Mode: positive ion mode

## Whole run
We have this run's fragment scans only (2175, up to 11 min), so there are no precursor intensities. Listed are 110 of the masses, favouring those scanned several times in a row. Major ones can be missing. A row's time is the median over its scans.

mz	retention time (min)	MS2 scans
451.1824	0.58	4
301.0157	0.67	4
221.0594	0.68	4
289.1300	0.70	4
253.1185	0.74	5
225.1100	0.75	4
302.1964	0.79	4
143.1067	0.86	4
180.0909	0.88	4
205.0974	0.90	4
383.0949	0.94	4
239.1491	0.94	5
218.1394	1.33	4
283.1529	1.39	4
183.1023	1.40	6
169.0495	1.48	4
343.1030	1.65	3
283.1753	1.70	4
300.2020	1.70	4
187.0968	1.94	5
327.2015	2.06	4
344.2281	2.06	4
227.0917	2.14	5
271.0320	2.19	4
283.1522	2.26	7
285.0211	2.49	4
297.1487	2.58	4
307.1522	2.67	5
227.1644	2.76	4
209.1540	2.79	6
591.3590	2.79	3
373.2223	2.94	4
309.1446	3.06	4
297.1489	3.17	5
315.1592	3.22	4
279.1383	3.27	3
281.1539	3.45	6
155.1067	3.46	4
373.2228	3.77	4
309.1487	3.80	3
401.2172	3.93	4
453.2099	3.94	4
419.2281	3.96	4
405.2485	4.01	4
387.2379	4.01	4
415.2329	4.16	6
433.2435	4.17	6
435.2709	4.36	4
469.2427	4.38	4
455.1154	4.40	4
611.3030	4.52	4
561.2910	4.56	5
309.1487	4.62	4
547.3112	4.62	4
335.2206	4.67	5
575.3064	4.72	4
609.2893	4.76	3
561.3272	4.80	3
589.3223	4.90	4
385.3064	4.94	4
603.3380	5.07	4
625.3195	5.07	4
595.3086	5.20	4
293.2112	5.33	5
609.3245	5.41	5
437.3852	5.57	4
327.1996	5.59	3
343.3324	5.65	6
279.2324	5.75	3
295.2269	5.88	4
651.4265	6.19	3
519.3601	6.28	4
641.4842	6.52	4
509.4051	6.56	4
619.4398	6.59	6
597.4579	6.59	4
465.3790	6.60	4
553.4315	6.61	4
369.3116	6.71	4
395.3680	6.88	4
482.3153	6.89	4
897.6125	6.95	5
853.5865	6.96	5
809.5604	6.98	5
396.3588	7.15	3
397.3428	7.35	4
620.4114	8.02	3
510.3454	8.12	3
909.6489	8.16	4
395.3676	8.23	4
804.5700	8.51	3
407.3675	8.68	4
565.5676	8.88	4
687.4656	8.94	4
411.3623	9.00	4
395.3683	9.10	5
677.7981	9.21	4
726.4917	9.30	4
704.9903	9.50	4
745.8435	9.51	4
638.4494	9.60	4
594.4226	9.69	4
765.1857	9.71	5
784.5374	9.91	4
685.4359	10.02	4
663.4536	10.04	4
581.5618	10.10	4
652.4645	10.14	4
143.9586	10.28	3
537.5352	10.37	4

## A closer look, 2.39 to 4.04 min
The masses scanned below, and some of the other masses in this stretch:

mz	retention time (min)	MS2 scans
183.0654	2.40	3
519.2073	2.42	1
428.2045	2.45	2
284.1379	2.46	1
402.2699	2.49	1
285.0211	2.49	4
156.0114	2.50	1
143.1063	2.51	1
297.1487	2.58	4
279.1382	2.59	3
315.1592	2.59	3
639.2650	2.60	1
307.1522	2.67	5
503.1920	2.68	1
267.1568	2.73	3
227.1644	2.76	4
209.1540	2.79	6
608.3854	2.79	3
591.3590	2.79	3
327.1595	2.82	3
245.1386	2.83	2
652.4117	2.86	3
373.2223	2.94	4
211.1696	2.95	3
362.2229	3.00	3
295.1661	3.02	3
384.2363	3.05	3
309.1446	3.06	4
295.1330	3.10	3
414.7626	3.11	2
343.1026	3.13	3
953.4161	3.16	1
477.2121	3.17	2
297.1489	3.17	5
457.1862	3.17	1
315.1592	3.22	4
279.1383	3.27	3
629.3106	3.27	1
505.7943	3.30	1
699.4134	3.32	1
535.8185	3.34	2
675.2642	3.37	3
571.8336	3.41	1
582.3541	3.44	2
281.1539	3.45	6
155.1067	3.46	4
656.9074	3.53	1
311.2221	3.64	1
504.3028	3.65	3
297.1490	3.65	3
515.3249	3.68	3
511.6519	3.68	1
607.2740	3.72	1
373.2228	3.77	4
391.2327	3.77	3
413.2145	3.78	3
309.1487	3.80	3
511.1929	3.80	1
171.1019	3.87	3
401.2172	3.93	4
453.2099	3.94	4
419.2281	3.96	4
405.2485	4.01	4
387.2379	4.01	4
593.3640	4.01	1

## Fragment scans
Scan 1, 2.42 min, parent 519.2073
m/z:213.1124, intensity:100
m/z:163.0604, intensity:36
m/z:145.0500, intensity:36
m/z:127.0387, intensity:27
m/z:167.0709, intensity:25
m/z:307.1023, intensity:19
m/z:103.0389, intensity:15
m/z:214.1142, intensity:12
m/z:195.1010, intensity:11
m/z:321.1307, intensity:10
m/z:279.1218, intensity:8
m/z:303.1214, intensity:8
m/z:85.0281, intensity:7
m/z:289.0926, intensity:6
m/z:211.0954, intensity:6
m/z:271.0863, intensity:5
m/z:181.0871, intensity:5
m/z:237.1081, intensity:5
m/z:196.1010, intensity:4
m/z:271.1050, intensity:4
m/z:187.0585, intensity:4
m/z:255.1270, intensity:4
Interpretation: Ion C23H35O13+, likely [M+H]+ of C23H34O13; structure open.
Chance of each structure for C23H34O13 [M+H]+:
COc1cc(CCCO)cc(OC)c1OC1OC(COC(=O)CC(C)(O)CC(=O)O)C(O)C(O)C1O (in silico): 16%
something else: 84%
Fragment ions:
307.1023 = C12H19O9+
289.0926 = C12H17O8+
213.1124 = C11H17O4+
195.1010 = C11H15O3+
167.0709 = C9H11O3+
163.0604 = C6H11O5+
145.0500 = C6H9O4+
127.0387 = C6H7O3+
103.0389 = C4H7O3+
85.0281 = C4H5O2+

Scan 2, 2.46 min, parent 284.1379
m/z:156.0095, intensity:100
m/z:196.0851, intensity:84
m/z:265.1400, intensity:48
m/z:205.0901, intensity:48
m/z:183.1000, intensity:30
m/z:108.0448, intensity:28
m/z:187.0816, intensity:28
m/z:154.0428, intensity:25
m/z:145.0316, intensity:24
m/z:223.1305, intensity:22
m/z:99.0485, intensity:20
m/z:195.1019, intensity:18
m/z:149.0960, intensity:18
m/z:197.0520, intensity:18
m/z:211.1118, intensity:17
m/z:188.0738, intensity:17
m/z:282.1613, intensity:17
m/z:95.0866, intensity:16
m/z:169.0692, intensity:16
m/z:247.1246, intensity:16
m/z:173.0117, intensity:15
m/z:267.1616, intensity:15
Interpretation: Low-mass fragments fit 149.0960 C10H13O+, 108.0448 C6H6NO+. No confident formula. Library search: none.

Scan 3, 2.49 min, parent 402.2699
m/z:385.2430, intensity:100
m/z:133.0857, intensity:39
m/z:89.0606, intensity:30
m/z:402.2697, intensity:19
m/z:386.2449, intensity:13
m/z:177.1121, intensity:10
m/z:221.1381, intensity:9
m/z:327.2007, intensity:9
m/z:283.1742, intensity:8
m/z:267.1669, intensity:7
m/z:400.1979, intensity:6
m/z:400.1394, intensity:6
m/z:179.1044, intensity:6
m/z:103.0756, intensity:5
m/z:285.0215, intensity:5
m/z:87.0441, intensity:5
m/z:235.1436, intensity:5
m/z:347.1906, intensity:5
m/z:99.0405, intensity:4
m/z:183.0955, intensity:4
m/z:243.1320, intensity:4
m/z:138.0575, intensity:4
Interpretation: Ion C17H40NO9+, likely [M+NH4]+ of C17H36O9; structure open.
Chance of each structure for C17H36O9 [M+NH4]+:
CC(O)COCCOCCOCCOCCOCCOCCOCCO: 15%
COCCOCCOCCOCCOCCOCCOCCOCCO: 10%
OCCCOCCOCCOCCOCCOCCOCCOCCO (in silico): 9%
something else: 66%
Fragment ions:
402.2697 = precursor
385.2430 = C17H37O9+
327.2007 = C14H31O8+
221.1381 = C10H21O5+
103.0756 = C5H11O2+
89.0606 = C4H9O2+
87.0441 = C4H7O2+

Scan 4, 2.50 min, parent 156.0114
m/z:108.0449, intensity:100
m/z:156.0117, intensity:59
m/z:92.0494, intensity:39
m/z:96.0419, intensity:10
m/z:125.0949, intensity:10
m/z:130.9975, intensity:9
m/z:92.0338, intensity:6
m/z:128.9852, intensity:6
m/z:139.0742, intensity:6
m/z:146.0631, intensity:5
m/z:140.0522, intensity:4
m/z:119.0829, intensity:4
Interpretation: Likely Sulfanilic acid, Nc1ccc(S(=O)(=O)O)cc1 (C6H7NO3S, [M+H-H2O]+). A better scan would help confirm this.
Chance of each structure for C6H7NO3S [M+H-H2O]+:
Sulfanilic acid, Nc1ccc(S(=O)(=O)O)cc1: 80%
something else: 20%
Fragment ions:
156.0117 = precursor
108.0449 = C6H6NO+
92.0494 = C6H6N+ from *c1ccc(N)cc1

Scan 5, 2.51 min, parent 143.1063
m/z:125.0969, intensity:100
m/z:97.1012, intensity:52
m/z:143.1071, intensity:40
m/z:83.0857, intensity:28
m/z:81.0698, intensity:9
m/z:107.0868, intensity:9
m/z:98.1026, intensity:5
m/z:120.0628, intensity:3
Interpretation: Ion C8H15O2+, likely [M+H]+ of C8H14O2; structure open. Class: Lactones.
Chance of each structure for C8H14O2 [M+H]+:
CCCC1CCCC(=O)O1: 21%
gamma-Octanolactone, CCCCC1CCC(=O)O1: 12%
something else: 67%
Fragment ions:
143.1071 = precursor
125.0969 = C8H13O+
97.1012 = C7H13+
83.0857 = C6H11+
81.0698 = C6H9+

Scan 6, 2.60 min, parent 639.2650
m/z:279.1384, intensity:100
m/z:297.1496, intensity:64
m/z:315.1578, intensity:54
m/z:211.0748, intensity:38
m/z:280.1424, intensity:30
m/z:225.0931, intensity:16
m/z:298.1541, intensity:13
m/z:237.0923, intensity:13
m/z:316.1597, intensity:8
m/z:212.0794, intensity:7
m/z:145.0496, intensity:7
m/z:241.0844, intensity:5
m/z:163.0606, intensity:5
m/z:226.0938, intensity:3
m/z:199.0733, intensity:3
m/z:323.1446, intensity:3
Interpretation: Best ion formula, uncertain: C31H43O14+. A better scan would help confirm this.
Fragment ions:
297.1496 = C19H21O3+
279.1384 = C19H19O2+
211.0748 = C14H11O2+
163.0606 = C6H11O5+
145.0496 = C6H9O4+

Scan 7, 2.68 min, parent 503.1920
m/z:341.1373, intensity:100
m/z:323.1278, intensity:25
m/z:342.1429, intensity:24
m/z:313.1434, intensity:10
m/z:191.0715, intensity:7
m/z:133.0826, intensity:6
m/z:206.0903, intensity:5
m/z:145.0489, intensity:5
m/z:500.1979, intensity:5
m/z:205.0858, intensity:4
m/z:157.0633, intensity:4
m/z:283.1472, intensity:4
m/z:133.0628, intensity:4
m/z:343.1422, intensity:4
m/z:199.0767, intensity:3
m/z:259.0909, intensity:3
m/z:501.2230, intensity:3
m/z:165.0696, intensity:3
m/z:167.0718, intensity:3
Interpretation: Best ion formula, uncertain: C26H31O10+.

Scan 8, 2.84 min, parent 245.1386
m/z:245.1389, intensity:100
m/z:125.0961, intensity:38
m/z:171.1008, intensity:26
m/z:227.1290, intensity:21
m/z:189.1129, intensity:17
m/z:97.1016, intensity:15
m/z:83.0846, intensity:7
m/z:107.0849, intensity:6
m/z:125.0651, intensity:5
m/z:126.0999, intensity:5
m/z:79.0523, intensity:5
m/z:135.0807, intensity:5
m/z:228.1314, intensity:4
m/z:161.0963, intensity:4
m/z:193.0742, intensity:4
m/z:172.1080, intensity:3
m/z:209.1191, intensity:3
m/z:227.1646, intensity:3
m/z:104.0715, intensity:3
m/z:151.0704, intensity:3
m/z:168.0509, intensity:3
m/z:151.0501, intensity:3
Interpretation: Ion formula C12H21O5+; adduct and structure open.
Fragment ions:
245.1389 = precursor
227.1290 = C12H19O4+
189.1129 = C9H17O4+
171.1008 = C9H15O3+
161.0963 = C11H13O+
135.0807 = C9H11O+
125.0961 = C8H13O+
107.0849 = C8H11+
97.1016 = C7H13+
83.0846 = C6H11+

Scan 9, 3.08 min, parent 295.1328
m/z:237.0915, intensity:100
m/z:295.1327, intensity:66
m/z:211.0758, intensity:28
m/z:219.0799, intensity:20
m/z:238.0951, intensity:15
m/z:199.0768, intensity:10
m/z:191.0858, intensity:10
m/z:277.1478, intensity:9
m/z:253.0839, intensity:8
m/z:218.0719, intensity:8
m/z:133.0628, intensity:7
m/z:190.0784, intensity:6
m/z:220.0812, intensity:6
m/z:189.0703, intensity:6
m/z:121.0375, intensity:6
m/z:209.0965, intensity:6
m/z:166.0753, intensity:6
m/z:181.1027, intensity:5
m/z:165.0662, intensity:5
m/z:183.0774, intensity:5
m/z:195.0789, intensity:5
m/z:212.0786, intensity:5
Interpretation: Ion formula C19H19O3+; adduct and structure open.
Chance of each structure for C19H18O3 [M+H]+:
O=C1C=CCCc2ccc(O)c(c2)-c2cc(ccc2O)CC1: 14%
O=C1C=CCCCc2ccc(O)c(c2)-c2cc(ccc2O)C1: 3%
something else: 83%
Fragment ions:
295.1327 = precursor
237.0915 = C16H13O2+
219.0799 = C16H11O+
211.0758 = C14H11O2+
209.0965 = C15H13O+
191.0858 = C15H11+
189.0703 = C15H9+

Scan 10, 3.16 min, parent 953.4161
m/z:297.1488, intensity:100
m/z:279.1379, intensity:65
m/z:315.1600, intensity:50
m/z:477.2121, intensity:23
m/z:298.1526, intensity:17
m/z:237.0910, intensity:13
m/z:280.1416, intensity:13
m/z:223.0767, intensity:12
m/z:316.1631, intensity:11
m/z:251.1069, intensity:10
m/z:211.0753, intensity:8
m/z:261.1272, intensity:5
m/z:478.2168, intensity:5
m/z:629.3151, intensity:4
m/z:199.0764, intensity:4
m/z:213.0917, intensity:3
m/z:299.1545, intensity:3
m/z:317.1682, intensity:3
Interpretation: Best ion formula, uncertain: C50H65O18+.
Chance of each structure for C25H32O9 [2M+H]+:
OCC1OC(OC2CCc3ccc(O)c(c3)-c3cc(ccc3O)CCC(O)C2)C(O)C(O)C1O: 24%
something else: 76%
Fragment ions:
477.2121 = C25H33O9+
315.1600 = C19H23O4+
297.1488 = C19H21O3+
279.1379 = C19H19O2+
261.1272 = C19H17O+
251.1069 = C17H15O2+
237.0910 = C16H13O2+
211.0753 = C14H11O2+
199.0764 = C13H11O2+

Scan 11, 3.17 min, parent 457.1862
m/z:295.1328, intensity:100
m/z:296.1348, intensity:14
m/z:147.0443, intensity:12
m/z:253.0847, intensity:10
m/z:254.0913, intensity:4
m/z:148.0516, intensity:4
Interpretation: Ion formula C25H29O8+; adduct and structure open.
Fragment ions:
295.1328 = C19H19O3+
147.0443 = C9H7O2+

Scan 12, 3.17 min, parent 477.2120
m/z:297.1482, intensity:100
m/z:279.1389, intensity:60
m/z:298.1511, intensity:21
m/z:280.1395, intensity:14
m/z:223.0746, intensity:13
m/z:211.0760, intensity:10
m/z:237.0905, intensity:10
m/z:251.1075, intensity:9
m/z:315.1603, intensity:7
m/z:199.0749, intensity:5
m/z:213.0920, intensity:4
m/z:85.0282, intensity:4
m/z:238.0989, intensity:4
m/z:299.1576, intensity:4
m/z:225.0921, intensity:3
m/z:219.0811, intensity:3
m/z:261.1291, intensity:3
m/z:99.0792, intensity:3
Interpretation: Ion C25H33O9+, likely [M+H]+ of C25H32O9; structure open.
Fragment ions:
315.1603 = C19H23O4+
297.1482 = C19H21O3+
279.1389 = C19H19O2+
251.1075 = C17H15O2+
237.0905 = C16H13O2+
213.0920 = C14H13O2+
211.0760 = C14H11O2+
199.0749 = C13H11O2+

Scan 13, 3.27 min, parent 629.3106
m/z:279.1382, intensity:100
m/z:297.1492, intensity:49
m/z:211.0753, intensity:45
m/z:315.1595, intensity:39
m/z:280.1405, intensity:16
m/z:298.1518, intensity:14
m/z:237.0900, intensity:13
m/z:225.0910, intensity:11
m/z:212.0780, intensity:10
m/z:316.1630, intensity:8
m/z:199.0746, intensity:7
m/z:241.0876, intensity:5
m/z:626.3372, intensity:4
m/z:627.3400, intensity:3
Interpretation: Ion formula C38H45O8+; adduct and structure open.
Fragment ions:
315.1595 = C19H23O4+
297.1492 = C19H21O3+
279.1382 = C19H19O2+
225.0910 = C15H13O2+
211.0753 = C14H11O2+
199.0746 = C13H11O2+

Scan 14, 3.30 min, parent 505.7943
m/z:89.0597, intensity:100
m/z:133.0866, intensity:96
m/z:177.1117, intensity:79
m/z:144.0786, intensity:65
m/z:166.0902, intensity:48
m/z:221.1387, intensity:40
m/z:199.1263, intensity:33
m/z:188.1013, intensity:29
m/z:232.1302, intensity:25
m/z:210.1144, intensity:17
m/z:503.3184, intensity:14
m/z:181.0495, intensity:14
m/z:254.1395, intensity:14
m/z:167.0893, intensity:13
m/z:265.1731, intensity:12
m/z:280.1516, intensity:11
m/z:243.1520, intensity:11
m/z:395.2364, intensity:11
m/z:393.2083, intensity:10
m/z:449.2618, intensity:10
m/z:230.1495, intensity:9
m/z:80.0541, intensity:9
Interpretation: Low-mass fragments fit 89.0597 C4H9O2+. Often a marker: 89.0597 (polyethylene glycol unit); isomers are possible. No confident formula. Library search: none.

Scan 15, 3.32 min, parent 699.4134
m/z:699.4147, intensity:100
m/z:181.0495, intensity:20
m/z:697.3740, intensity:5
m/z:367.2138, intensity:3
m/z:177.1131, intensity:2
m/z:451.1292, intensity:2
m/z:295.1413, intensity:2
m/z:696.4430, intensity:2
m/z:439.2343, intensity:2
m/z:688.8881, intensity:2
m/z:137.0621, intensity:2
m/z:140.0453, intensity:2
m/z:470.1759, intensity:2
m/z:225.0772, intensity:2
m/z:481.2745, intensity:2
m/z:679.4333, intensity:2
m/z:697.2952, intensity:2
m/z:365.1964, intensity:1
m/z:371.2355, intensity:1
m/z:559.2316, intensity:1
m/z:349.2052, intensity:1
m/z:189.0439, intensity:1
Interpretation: Low-mass fragments fit 140.0453 C5H6N3O2+. No confident formula. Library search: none.

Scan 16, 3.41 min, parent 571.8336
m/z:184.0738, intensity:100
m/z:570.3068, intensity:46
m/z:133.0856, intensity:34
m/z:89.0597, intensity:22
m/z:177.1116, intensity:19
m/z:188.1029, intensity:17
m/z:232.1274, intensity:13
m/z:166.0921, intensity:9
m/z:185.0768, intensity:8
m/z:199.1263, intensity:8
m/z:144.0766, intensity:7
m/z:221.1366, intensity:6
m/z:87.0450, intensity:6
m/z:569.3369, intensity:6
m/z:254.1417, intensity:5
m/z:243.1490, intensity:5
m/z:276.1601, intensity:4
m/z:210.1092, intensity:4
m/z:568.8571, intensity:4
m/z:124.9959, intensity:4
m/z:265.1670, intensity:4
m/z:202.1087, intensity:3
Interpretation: Low-mass fragments fit 144.0766 C5H10N3O2+, 89.0597 C4H9O2+. Often a marker: 89.0597 (polyethylene glycol unit); isomers are possible. No confident formula. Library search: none.

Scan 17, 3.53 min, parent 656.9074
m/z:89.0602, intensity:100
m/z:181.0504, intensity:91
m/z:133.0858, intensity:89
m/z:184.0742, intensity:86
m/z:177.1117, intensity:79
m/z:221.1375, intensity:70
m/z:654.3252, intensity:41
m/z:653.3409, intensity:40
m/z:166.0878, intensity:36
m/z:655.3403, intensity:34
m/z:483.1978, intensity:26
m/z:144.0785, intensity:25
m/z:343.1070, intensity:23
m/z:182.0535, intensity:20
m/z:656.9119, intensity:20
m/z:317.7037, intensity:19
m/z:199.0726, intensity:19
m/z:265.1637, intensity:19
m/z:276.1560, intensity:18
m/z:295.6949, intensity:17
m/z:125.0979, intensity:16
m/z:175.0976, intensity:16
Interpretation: Low-mass fragments fit 89.0602 C4H9O2+. Often a marker: 89.0602 (polyethylene glycol unit); isomers are possible. No confident formula. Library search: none.

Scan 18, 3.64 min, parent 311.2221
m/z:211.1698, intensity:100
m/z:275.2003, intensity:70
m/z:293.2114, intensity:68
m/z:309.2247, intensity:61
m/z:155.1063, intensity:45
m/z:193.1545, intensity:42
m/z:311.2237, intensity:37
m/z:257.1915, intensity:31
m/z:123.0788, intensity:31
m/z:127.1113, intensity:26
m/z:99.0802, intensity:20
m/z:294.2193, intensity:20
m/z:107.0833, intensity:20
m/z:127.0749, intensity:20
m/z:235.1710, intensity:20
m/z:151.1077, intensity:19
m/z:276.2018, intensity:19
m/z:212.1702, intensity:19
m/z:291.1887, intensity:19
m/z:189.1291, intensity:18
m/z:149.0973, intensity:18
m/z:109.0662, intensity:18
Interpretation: Ion formula C18H31O4+; adduct and structure open.
Fragment ions:
311.2237 = precursor
294.2193 = C18H30O3+•
293.2114 = C18H29O3+
275.2003 = C18H27O2+
211.1698 = C13H23O2+
155.1063 = C9H15O2+
127.1113 = C8H15O+
127.0749 = C7H11O2+
99.0802 = C6H11O+

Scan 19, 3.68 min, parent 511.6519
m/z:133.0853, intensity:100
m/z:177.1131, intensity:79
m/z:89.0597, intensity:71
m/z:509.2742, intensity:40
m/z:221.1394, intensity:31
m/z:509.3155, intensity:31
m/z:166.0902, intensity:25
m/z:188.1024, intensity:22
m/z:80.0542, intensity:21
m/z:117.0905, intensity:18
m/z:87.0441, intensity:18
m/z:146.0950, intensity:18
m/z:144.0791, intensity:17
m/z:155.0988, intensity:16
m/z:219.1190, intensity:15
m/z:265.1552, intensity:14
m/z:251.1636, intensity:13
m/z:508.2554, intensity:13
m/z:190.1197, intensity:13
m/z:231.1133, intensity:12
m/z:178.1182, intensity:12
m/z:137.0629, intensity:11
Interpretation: Low-mass fragments fit 89.0597 C4H9O2+, 87.0441 C4H7O2+. Often a marker: 89.0597 (polyethylene glycol unit); isomers are possible. No confident formula. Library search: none.

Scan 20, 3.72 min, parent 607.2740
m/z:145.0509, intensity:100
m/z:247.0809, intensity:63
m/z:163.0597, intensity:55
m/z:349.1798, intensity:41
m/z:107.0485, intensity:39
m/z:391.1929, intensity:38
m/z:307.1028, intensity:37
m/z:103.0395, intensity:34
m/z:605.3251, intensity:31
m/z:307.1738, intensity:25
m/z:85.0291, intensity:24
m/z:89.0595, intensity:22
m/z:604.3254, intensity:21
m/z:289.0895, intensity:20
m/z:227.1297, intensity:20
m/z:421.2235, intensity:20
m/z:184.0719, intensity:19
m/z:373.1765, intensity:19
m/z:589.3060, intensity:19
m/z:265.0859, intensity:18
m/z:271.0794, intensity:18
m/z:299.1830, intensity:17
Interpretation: Low-mass fragments fit 145.0509 C7H5N4+, 103.0395 C4H7O3+, 89.0595 C4H9O2+. Often a marker: 89.0595 (polyethylene glycol unit); isomers are possible. No confident formula. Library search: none.

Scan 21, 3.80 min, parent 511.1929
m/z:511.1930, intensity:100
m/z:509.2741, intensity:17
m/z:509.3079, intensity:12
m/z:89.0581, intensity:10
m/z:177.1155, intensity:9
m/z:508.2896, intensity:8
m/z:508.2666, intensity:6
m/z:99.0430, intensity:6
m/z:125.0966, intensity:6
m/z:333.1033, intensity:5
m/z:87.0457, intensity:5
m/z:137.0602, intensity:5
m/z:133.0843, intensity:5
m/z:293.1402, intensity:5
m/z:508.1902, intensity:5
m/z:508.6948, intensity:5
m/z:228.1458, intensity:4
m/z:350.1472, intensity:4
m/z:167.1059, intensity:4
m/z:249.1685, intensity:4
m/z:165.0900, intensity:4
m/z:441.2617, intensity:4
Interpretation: Best ion formula, uncertain: C26H32NaO9+. A better scan would help confirm this.

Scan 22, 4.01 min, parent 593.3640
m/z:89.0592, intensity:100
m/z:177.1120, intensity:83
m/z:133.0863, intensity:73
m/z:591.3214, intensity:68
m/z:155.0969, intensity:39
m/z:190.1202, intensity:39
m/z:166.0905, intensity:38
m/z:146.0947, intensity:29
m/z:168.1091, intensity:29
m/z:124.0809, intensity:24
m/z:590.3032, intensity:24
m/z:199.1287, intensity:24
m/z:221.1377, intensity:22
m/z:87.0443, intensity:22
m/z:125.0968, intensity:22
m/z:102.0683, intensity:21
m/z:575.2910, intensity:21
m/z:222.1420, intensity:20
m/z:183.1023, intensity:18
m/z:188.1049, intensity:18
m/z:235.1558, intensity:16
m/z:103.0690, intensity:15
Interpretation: Low-mass fragments fit 87.0443 C4H7O2+. No confident formula. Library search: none.

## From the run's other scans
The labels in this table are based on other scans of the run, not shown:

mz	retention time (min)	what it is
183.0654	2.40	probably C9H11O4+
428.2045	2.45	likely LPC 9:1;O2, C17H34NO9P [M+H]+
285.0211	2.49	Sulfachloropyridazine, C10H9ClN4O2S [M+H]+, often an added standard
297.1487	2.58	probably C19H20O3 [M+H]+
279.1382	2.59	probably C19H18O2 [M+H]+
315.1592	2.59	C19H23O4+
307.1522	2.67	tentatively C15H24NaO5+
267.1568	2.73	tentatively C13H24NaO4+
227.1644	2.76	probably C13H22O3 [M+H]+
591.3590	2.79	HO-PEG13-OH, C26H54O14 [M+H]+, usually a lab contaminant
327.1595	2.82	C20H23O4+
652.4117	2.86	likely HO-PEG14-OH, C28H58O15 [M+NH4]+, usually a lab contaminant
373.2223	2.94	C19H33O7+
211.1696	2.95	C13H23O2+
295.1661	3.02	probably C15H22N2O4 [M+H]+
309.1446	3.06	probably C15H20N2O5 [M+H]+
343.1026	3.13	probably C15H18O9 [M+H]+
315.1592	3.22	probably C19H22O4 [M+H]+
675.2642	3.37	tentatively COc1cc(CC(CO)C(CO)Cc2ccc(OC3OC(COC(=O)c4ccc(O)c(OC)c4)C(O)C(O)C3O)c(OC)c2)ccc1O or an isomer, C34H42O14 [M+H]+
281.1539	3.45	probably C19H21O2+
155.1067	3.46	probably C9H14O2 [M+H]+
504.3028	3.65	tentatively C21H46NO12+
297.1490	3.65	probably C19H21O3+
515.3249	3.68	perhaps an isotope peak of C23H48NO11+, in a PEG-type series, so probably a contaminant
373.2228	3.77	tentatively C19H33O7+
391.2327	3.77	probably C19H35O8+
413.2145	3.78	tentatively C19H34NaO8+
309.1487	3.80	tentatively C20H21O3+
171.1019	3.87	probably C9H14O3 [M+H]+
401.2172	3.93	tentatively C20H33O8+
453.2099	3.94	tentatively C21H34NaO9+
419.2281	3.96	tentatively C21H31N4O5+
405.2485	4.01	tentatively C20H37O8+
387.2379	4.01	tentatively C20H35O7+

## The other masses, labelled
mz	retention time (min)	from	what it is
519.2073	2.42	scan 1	probably C23H34O13 [M+H]+
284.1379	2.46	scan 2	unknown
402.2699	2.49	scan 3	probably C17H36O9 [M+NH4]+
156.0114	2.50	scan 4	likely Sulfanilic acid, C6H7NO3S [M+H-H2O]+, usually a lab contaminant
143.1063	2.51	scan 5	probably C8H14O2 [M+H]+
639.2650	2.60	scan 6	tentatively C31H43O14+
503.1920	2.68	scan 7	tentatively C26H31O10+
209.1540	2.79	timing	probably [M+H-H2O]+ of the molecule that gives 227.1644 (C13H22O3)
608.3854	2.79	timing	probably [M+NH4]+ of the molecule that gives 591.3590 (HO-PEG13-OH), usually a lab contaminant
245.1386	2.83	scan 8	C12H21O5+
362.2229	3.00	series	probably an ethoxylated polymer, one of a series 44.026 Da apart in neutral mass
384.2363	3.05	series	probably an ethoxylated polymer, one of a series 44.026 Da apart in neutral mass
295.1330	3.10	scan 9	C19H19O3+
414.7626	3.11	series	probably an ethoxylated polymer, one of a series 44.026 Da apart in neutral mass
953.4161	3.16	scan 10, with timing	probably [2M+H]+ of the molecule that gives 477.2121 (C25H32O9)
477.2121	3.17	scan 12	probably C25H32O9 [M+H]+
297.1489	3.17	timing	probably [M+H-H2O]+ of the molecule that gives 315.1592 (C19H22O4)
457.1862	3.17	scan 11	C25H29O8+
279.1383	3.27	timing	probably [M+H-2H2O]+ of the molecule that gives 315.1592 (C19H22O4)
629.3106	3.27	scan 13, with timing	probably [2M+H]+ of the molecule that gives 315.1592 (C19H22O4)
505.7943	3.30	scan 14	unknown
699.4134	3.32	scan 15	unknown
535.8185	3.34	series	probably an ethoxylated polymer, one of a series 44.026 Da apart in neutral mass
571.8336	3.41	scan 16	unknown
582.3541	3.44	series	probably an ethoxylated polymer, one of a series 44.026 Da apart in neutral mass
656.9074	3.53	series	probably an ethoxylated polymer, one of a series 44.026 Da apart in neutral mass
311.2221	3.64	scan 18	C18H31O4+
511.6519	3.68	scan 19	unknown
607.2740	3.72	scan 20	unknown
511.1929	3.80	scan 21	tentatively C26H32NaO9+
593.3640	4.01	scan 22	unknown

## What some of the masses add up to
- At 2.76 min, 2 masses probably come from one molecule, C13H22O3: 227.1644 [M+H]+ and 209.1540 [M+H-H2O]+.
- At 2.79 min, 2 masses probably come from one molecule, HO-PEG13-OH (C26H54O14), usually a lab contaminant: 591.3590 [M+H]+ and 608.3854 [M+NH4]+.
- At 3.17 min, 2 masses probably come from one molecule, C25H32O9: 477.2121 [M+H]+ and 953.4161 [2M+H]+.
- At 3.22 min, 4 masses probably come from one molecule, C19H22O4: 315.1592 [M+H]+, 297.1489 [M+H-H2O]+, 279.1383 [M+H-2H2O]+ and 629.3106 [2M+H]+.